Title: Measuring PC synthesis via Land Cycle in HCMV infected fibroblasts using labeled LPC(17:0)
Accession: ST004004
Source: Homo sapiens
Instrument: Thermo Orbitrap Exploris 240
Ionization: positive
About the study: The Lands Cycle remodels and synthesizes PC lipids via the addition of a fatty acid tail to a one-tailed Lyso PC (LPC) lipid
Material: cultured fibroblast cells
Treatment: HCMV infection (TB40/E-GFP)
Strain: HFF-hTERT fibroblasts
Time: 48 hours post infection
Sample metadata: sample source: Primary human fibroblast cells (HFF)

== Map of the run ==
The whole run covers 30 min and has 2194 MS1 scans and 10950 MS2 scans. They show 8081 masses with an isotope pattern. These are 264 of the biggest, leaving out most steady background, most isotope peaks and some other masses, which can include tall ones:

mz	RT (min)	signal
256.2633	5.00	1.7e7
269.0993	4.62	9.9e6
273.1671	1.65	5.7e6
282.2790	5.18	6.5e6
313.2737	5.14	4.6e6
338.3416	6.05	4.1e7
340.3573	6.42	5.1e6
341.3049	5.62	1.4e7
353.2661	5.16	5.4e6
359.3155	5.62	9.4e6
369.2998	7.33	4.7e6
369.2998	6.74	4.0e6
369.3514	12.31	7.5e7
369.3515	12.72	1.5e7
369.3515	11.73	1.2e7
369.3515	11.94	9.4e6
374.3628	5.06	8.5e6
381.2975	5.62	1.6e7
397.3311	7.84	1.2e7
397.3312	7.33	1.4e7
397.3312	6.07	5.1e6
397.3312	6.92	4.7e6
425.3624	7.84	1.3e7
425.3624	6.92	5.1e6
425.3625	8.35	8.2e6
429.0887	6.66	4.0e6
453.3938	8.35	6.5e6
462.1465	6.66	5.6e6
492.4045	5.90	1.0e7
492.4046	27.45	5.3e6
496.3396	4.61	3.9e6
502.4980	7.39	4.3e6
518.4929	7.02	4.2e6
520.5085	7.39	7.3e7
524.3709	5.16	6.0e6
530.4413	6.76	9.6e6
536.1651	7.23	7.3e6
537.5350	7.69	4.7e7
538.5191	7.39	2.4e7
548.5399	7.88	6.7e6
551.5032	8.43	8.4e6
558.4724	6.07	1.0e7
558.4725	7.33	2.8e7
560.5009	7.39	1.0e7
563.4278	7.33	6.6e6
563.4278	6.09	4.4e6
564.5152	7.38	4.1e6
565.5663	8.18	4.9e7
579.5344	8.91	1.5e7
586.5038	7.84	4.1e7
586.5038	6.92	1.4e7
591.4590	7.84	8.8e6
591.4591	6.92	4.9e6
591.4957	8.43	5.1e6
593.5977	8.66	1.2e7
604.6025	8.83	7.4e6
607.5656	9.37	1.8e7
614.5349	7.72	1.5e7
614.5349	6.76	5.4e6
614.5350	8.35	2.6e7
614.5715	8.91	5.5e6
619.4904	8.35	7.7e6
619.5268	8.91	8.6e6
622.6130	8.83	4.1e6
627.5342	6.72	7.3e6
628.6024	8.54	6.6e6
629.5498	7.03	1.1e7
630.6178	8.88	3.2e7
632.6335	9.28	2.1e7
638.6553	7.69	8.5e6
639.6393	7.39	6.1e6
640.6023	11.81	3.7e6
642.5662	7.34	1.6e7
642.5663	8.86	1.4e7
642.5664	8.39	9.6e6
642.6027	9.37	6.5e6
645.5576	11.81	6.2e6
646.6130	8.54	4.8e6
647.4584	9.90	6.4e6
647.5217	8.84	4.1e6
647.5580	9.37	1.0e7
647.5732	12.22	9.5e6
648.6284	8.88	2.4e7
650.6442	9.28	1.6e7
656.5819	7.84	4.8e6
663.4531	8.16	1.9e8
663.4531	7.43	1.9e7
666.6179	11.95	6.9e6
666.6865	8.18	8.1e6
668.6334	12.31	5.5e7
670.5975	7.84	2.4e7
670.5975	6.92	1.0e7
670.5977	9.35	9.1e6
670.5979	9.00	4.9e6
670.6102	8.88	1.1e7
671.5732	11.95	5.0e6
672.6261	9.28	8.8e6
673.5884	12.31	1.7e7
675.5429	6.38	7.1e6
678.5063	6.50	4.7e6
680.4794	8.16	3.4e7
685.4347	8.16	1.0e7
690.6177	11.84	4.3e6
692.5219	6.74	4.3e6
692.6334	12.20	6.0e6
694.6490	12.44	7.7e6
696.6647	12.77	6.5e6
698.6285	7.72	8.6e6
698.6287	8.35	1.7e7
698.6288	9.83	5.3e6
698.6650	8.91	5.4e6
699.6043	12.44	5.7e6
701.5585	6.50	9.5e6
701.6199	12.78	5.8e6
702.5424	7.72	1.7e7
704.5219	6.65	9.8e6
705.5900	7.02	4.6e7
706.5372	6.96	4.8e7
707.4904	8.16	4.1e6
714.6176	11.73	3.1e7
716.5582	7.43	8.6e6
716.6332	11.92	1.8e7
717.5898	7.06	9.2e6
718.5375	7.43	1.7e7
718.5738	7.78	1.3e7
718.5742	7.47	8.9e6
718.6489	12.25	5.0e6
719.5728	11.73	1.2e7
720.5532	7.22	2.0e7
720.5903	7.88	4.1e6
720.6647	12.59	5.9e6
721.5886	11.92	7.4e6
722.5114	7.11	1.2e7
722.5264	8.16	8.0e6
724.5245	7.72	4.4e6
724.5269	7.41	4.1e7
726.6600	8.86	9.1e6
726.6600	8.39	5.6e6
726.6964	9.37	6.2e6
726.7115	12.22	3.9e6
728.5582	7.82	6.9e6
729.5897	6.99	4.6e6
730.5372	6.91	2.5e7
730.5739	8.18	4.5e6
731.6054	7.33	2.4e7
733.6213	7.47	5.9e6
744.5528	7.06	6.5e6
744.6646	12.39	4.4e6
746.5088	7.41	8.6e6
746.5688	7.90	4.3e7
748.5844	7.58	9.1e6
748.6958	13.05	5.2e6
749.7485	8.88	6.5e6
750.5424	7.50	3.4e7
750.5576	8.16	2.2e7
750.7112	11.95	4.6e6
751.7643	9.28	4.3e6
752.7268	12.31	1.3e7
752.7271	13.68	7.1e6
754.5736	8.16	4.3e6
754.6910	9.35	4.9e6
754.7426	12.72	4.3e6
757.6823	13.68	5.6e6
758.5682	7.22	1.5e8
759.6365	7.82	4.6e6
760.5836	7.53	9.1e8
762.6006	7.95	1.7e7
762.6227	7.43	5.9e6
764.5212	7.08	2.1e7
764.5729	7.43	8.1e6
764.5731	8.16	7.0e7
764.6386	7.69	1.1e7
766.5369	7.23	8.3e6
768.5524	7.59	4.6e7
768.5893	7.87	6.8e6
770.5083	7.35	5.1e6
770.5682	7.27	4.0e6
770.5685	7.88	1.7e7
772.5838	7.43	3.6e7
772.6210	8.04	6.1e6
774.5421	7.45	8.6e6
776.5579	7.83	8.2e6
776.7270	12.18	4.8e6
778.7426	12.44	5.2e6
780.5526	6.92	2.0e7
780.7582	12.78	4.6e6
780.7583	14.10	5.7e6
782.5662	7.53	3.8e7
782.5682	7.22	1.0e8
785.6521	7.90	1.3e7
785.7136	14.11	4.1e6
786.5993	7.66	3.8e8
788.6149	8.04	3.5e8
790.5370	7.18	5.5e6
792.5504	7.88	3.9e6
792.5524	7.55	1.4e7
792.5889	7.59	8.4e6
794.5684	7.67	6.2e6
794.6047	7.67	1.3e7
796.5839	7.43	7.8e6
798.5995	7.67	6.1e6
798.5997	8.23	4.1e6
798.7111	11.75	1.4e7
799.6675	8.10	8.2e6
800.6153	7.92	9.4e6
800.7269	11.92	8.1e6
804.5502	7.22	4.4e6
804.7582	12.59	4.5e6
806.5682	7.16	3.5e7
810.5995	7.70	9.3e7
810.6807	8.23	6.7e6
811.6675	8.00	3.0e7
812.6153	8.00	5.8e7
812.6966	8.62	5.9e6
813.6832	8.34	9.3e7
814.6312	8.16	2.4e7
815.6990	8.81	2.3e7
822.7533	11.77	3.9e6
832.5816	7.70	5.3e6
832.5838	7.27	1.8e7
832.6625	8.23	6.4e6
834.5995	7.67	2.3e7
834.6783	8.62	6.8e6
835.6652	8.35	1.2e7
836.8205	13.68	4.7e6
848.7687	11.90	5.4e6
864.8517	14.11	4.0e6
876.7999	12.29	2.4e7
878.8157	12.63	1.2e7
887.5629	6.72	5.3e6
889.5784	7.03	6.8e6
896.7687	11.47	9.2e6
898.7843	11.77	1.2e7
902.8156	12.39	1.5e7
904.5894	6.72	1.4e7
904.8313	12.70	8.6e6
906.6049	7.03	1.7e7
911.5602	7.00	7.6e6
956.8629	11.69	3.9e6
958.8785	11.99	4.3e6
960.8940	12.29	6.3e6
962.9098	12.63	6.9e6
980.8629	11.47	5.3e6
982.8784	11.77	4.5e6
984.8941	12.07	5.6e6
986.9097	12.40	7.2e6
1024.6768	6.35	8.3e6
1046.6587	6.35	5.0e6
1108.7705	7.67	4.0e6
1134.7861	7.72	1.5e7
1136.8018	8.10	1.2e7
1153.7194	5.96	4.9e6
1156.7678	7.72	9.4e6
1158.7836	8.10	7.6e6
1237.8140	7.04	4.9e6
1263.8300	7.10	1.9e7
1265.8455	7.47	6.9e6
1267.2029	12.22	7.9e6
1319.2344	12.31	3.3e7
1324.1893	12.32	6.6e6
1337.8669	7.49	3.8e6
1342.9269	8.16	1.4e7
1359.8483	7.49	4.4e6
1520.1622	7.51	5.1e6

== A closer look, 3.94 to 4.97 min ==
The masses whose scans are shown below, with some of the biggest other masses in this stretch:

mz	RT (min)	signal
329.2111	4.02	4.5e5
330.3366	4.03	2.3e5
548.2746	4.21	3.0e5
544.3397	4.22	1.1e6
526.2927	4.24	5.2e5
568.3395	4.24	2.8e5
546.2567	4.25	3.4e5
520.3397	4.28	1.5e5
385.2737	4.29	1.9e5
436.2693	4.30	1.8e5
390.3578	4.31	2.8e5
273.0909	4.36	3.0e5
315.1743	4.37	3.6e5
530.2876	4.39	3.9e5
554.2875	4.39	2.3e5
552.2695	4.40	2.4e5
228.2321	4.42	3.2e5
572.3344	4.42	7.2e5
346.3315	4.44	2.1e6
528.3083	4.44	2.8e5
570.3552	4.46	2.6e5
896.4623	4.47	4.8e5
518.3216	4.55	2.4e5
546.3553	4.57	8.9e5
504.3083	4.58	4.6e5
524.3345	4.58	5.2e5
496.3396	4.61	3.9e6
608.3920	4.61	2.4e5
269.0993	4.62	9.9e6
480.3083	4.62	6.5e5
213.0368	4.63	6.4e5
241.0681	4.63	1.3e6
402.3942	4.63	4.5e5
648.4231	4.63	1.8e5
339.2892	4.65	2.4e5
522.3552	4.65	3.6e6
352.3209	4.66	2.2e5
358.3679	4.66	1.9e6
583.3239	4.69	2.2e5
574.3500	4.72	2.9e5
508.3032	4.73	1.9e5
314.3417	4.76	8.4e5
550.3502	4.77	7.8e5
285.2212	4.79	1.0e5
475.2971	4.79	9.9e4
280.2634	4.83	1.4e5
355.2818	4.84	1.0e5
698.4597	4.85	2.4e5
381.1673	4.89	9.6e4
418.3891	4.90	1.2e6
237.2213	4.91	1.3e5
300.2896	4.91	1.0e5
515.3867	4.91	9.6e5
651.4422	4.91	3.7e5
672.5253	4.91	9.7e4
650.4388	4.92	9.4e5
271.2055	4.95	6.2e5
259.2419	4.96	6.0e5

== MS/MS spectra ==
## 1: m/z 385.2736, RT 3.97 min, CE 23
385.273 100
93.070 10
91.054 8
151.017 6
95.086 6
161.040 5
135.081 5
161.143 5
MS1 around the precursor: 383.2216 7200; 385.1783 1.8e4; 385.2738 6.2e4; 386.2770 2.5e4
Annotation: Best ion formula, uncertain: C25H37O3+. Possibly formed in the source. (p = 0.51).
Fragment ions:
  91.054 C7H7+
  93.070 C7H9+
  95.086 C7H11+
  135.081 C9H11O+
  385.273 C25H37O3+ (precursor)

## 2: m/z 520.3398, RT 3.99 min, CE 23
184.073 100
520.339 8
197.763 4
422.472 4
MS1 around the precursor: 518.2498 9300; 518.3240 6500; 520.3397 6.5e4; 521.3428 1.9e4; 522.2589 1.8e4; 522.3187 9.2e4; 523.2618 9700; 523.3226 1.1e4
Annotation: Likely the lipid LPC 18:2 (C26H50NO7P, [M+H]+). (p = 0.77).
Fragment ions:
  184.073 C5H15NO4P+
  520.339 C26H51NO7P+ (precursor)

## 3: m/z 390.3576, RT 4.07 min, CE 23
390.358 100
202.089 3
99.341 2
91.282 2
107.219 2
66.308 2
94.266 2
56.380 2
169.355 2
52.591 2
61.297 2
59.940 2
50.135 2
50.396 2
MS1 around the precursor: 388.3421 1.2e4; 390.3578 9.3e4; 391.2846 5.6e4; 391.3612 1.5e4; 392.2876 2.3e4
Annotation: Best ion formula, uncertain: C22H48NO4+. This ion alone may not settle the call.

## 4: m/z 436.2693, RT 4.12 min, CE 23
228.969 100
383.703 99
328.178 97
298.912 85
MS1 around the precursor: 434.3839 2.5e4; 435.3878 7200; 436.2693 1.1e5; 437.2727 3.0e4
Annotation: Best ion formula, uncertain: C24H38NO6+. This scan alone may not settle the call. Some main peaks are unassigned, so the spectrum may be mixed.

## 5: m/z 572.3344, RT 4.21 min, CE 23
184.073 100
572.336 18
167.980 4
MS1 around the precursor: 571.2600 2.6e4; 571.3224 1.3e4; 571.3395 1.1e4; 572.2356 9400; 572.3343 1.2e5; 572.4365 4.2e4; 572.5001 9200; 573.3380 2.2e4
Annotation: Best ion formula, uncertain: C29H51NO8P+. This scan alone may not settle the call. (p = 0.71).
Fragment ions:
  184.073 C5H15NO4P+
  572.336 C29H51NO8P+ (precursor)

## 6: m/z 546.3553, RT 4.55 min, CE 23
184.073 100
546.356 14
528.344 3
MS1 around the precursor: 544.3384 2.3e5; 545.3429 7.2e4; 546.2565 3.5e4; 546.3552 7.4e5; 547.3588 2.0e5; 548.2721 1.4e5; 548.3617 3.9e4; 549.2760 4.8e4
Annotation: Ion formula C28H53NO7P+; adduct and structure open. (p = 0.99). Class: Glycerophospholipids.
Fragment ions:
  184.073 C5H15NO4P+
  546.356 C28H53NO7P+ (precursor)

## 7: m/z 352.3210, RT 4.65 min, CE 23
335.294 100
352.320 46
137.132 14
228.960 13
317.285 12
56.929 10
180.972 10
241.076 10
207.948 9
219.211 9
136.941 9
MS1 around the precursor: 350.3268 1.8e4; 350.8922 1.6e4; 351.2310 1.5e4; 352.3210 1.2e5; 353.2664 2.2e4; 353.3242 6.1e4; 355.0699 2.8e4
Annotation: Ion formula C22H42NO2+; adduct and structure open. (p = 0.99).
Fragment ions:
  137.132 C10H17+
  219.211 C16H27+
  317.285 C22H37O+ (loss of H2O + NH3)
  335.294 C22H39O2+ (loss of NH3)
  352.320 C22H42NO2+ (precursor)

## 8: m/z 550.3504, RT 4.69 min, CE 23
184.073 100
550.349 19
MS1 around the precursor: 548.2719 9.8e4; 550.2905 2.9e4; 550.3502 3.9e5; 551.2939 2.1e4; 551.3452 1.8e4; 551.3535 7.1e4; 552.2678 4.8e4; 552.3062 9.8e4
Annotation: Ion formula C27H53NO8P+; adduct and structure open. (p = 0.95). Class: Glycerophospholipids.
Fragment ions:
  184.073 C5H15NO4P+
  550.349 C27H53NO8P+ (precursor)
Chance of each structure:
  CCCCCCCCC=CCCCCCCCC(=O)OCC(COP(=O)(O)OCC[N+](C)(C)C)OC=O as [M+H]+: 0.10
  CCCCCCCCC=CCCCCCCCC(=O)OC(COC=O)COP(=O)(O)OCC[N+](C)(C)C as [M]+: 0.07
  something else: 0.83

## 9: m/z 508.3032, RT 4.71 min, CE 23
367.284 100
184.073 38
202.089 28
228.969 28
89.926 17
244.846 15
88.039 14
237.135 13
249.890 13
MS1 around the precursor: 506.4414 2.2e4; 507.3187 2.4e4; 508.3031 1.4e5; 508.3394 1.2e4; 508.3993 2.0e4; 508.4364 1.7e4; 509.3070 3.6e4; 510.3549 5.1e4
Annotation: Ion formula C24H47NO8P+; adduct and structure open. (p = 0.97). Class: Glycerophospholipids.
Fragment ions:
  88.039 C3H6NO2+
  184.073 C5H15NO4P+
  237.135 C13H19NO3+•
  367.284 C22H39O4+

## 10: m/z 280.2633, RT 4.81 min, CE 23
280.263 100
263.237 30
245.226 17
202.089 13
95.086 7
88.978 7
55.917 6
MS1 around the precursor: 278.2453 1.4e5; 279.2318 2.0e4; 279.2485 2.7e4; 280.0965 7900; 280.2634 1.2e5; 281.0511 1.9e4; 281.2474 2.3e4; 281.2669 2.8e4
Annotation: Ion formula C18H34NO+; adduct and structure open. (p = 1.00). Class: Fatty Acyls.
Fragment ions:
  95.086 C7H11+
  245.226 C18H29+ (loss of H2O + NH3)
  263.237 C18H31O+ (loss of NH3)
  280.263 C18H34NO+ (precursor)

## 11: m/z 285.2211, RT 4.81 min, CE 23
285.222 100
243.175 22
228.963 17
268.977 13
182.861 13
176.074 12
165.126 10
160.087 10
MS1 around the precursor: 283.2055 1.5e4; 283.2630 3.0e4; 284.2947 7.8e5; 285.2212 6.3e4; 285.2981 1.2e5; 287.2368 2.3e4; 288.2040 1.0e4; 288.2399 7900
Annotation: Best ion formula, uncertain: C20H29O+. The spectrum may be mixed.

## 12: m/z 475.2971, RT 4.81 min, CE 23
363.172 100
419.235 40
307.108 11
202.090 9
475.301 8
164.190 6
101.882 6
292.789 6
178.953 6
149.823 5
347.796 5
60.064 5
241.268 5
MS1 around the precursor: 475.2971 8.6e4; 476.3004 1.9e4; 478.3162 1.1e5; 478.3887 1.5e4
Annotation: Best ion formula, uncertain: C28H44O4P+. (p = 0.81). Class: Organic phosphoric acids and derivatives.
Fragment ions:
  363.172 C20H28O4P+
  419.235 C24H36O4P+ (loss of C4H8)
  475.301 C28H44O4P+ (precursor)
Chance of each structure for C28H43O4P [M+H]+:
  bis(2,4-ditert-butylphenyl) hydrogen phosphate, CC(C)(C)c1ccc(OP(=O)(O)Oc2ccc(C(C)(C)C)cc2C(C)(C)C)c(C(C)(C)C)c1: 0.11
  CC(C)(C)CC(C)(C)c1ccc(OP(=O)(O)Oc2ccc(C(C)(C)CC(C)(C)C)cc2)cc1: 0.11
  something else: 0.78

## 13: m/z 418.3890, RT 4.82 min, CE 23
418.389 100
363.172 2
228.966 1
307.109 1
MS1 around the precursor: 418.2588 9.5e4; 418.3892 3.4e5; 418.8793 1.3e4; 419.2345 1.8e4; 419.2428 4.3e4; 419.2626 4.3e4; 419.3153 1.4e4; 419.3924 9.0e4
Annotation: Best ion formula, uncertain: C24H52NO4+. This ion alone may not settle the call.

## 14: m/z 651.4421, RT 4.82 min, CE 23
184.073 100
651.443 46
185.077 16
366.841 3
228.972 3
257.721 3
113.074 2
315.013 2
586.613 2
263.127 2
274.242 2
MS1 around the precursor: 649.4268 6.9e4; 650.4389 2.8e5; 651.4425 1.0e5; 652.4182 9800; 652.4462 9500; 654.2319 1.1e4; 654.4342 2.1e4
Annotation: Ion formula C33H65NO9P+; adduct and structure open. What was isolated is the M+1 isotope of that ion. (p = 0.98)

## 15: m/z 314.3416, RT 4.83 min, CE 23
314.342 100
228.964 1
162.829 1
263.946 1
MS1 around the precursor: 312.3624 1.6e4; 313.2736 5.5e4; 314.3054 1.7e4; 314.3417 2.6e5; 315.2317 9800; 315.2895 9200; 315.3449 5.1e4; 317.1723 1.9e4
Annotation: Ion formula C20H44NO+; adduct and structure open. This scan alone may not settle the call.

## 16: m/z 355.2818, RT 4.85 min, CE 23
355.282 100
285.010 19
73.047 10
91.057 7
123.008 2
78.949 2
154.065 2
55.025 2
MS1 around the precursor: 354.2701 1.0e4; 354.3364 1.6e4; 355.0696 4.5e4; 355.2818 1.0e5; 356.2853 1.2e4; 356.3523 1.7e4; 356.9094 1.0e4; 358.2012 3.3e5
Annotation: Reads as siloxane background ion. (p = 0.95)

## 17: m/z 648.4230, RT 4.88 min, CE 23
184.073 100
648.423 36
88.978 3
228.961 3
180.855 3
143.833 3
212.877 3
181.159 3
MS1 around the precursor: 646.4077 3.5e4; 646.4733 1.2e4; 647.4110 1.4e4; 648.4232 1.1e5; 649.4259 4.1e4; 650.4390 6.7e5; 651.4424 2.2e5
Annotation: Likely the lipid PS 27:0 (C33H64NO10P, [M+H-H2O]+). (p = 0.72).
Fragment ions:
  184.073 C5H15NO4P+
  648.423 C33H63NO9P+ (precursor)

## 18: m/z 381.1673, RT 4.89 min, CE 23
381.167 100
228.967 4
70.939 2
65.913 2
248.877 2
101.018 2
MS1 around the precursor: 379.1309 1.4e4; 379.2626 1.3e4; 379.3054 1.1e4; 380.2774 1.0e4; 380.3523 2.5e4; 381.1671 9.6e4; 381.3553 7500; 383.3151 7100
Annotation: Best ion formula, uncertain: C21H26NaO5+. This ion alone may not settle the call.

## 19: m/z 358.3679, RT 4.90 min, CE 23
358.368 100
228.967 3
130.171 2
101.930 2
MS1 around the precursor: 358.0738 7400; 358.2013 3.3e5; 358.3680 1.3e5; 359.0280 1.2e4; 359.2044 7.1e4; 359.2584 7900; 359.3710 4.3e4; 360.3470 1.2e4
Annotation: Best ion formula, uncertain: C22H48NO2+. The spectrum may be mixed.

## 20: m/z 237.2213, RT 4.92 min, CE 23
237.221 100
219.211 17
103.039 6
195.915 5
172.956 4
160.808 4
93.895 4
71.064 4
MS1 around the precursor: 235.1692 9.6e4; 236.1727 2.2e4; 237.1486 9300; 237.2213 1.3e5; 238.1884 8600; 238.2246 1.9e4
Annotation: Best ion formula, uncertain: C16H29O+.

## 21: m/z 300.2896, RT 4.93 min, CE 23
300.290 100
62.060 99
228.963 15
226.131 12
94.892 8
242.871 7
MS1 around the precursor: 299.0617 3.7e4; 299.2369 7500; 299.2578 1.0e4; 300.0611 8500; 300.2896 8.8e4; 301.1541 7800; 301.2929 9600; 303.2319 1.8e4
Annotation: Fragments are those of a N-acylethanolamine. Mass fits NAE 16:0, C18H37NO2, as [M+H]+. The spectrum gives chain length, not branching or attachment site.
Fragment ions:
  62.060 C2H8NO+
  300.290 C18H38NO2+ (precursor)

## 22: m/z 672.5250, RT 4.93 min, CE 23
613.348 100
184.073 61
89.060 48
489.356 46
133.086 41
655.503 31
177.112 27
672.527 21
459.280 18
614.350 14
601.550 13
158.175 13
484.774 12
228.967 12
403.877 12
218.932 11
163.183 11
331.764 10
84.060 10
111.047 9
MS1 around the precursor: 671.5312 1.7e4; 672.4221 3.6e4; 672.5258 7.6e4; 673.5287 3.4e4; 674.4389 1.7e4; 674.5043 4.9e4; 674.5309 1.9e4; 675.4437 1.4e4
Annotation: No confident formula. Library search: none.

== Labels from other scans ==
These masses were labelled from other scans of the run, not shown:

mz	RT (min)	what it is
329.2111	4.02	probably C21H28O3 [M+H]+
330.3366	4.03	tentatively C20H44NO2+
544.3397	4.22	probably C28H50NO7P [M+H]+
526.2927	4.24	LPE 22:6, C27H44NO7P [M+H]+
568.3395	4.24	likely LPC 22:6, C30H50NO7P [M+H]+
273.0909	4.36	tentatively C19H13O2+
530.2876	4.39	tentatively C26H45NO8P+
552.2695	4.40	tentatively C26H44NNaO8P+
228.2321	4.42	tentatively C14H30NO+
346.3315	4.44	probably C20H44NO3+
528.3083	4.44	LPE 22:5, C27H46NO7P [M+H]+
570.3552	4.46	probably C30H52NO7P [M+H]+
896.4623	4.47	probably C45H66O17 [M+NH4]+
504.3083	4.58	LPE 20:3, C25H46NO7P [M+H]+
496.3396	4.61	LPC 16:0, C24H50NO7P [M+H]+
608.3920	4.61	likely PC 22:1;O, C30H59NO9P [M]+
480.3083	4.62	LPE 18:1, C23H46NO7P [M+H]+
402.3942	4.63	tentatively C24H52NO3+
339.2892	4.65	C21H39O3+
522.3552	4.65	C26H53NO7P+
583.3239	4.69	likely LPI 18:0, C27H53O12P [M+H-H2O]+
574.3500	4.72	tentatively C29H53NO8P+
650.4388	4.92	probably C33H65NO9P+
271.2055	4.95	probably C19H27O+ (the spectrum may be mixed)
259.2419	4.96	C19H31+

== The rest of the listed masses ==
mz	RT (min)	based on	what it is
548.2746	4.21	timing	probably [M+Na]+ of the molecule that gives 526.2927 (LPE 22:6)
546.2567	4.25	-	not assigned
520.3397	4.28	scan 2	likely LPC 18:2, C26H50NO7P [M+H]+
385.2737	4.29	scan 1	tentatively C25H37O3+
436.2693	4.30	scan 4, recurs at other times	tentatively C24H38NO6+ (the spectrum may be mixed) (perhaps background, or a peak's tail)
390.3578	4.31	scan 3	tentatively C22H48NO4+
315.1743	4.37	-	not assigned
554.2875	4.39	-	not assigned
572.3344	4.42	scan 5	tentatively C29H51NO8P+
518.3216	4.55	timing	probably [M+Na]+ of the molecule that gives 496.3396 (LPC 16:0)
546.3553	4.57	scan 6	C28H53NO7P+
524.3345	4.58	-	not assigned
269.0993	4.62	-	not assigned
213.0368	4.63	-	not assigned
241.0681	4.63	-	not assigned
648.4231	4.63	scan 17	likely PS 27:0, C33H64NO10P [M+H-H2O]+
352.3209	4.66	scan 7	C22H42NO2+
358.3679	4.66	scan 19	tentatively C22H48NO2+ (the spectrum may be mixed)
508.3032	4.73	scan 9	C24H47NO8P+
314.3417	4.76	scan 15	probably C20H44NO+
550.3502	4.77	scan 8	C27H53NO8P+
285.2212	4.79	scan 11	tentatively C20H29O+ (the spectrum may be mixed)
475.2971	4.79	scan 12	tentatively C28H44O4P+
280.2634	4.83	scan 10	C18H34NO+
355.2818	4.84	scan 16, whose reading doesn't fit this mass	not assigned
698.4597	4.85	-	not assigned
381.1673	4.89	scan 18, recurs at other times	tentatively C21H26NaO5+ (perhaps background, or a peak's tail)
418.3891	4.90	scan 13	tentatively C24H52NO4+
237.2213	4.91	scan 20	tentatively C16H29O+
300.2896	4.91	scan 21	NAE 16:0, C18H37NO2 [M+H]+
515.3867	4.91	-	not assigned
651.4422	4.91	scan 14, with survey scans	probably an isotope peak of 650.4388
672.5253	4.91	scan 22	not assigned

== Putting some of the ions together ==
- At 4.24 min, 2 masses probably come from one molecule, LPE 22:6 (C27H44NO7P): 526.2927 [M+H]+ and 548.2746 [M+Na]+.
- At 4.61 min, 2 masses probably come from one molecule, LPC 16:0 (C24H50NO7P): 496.3396 [M+H]+ and 518.3216 [M+Na]+.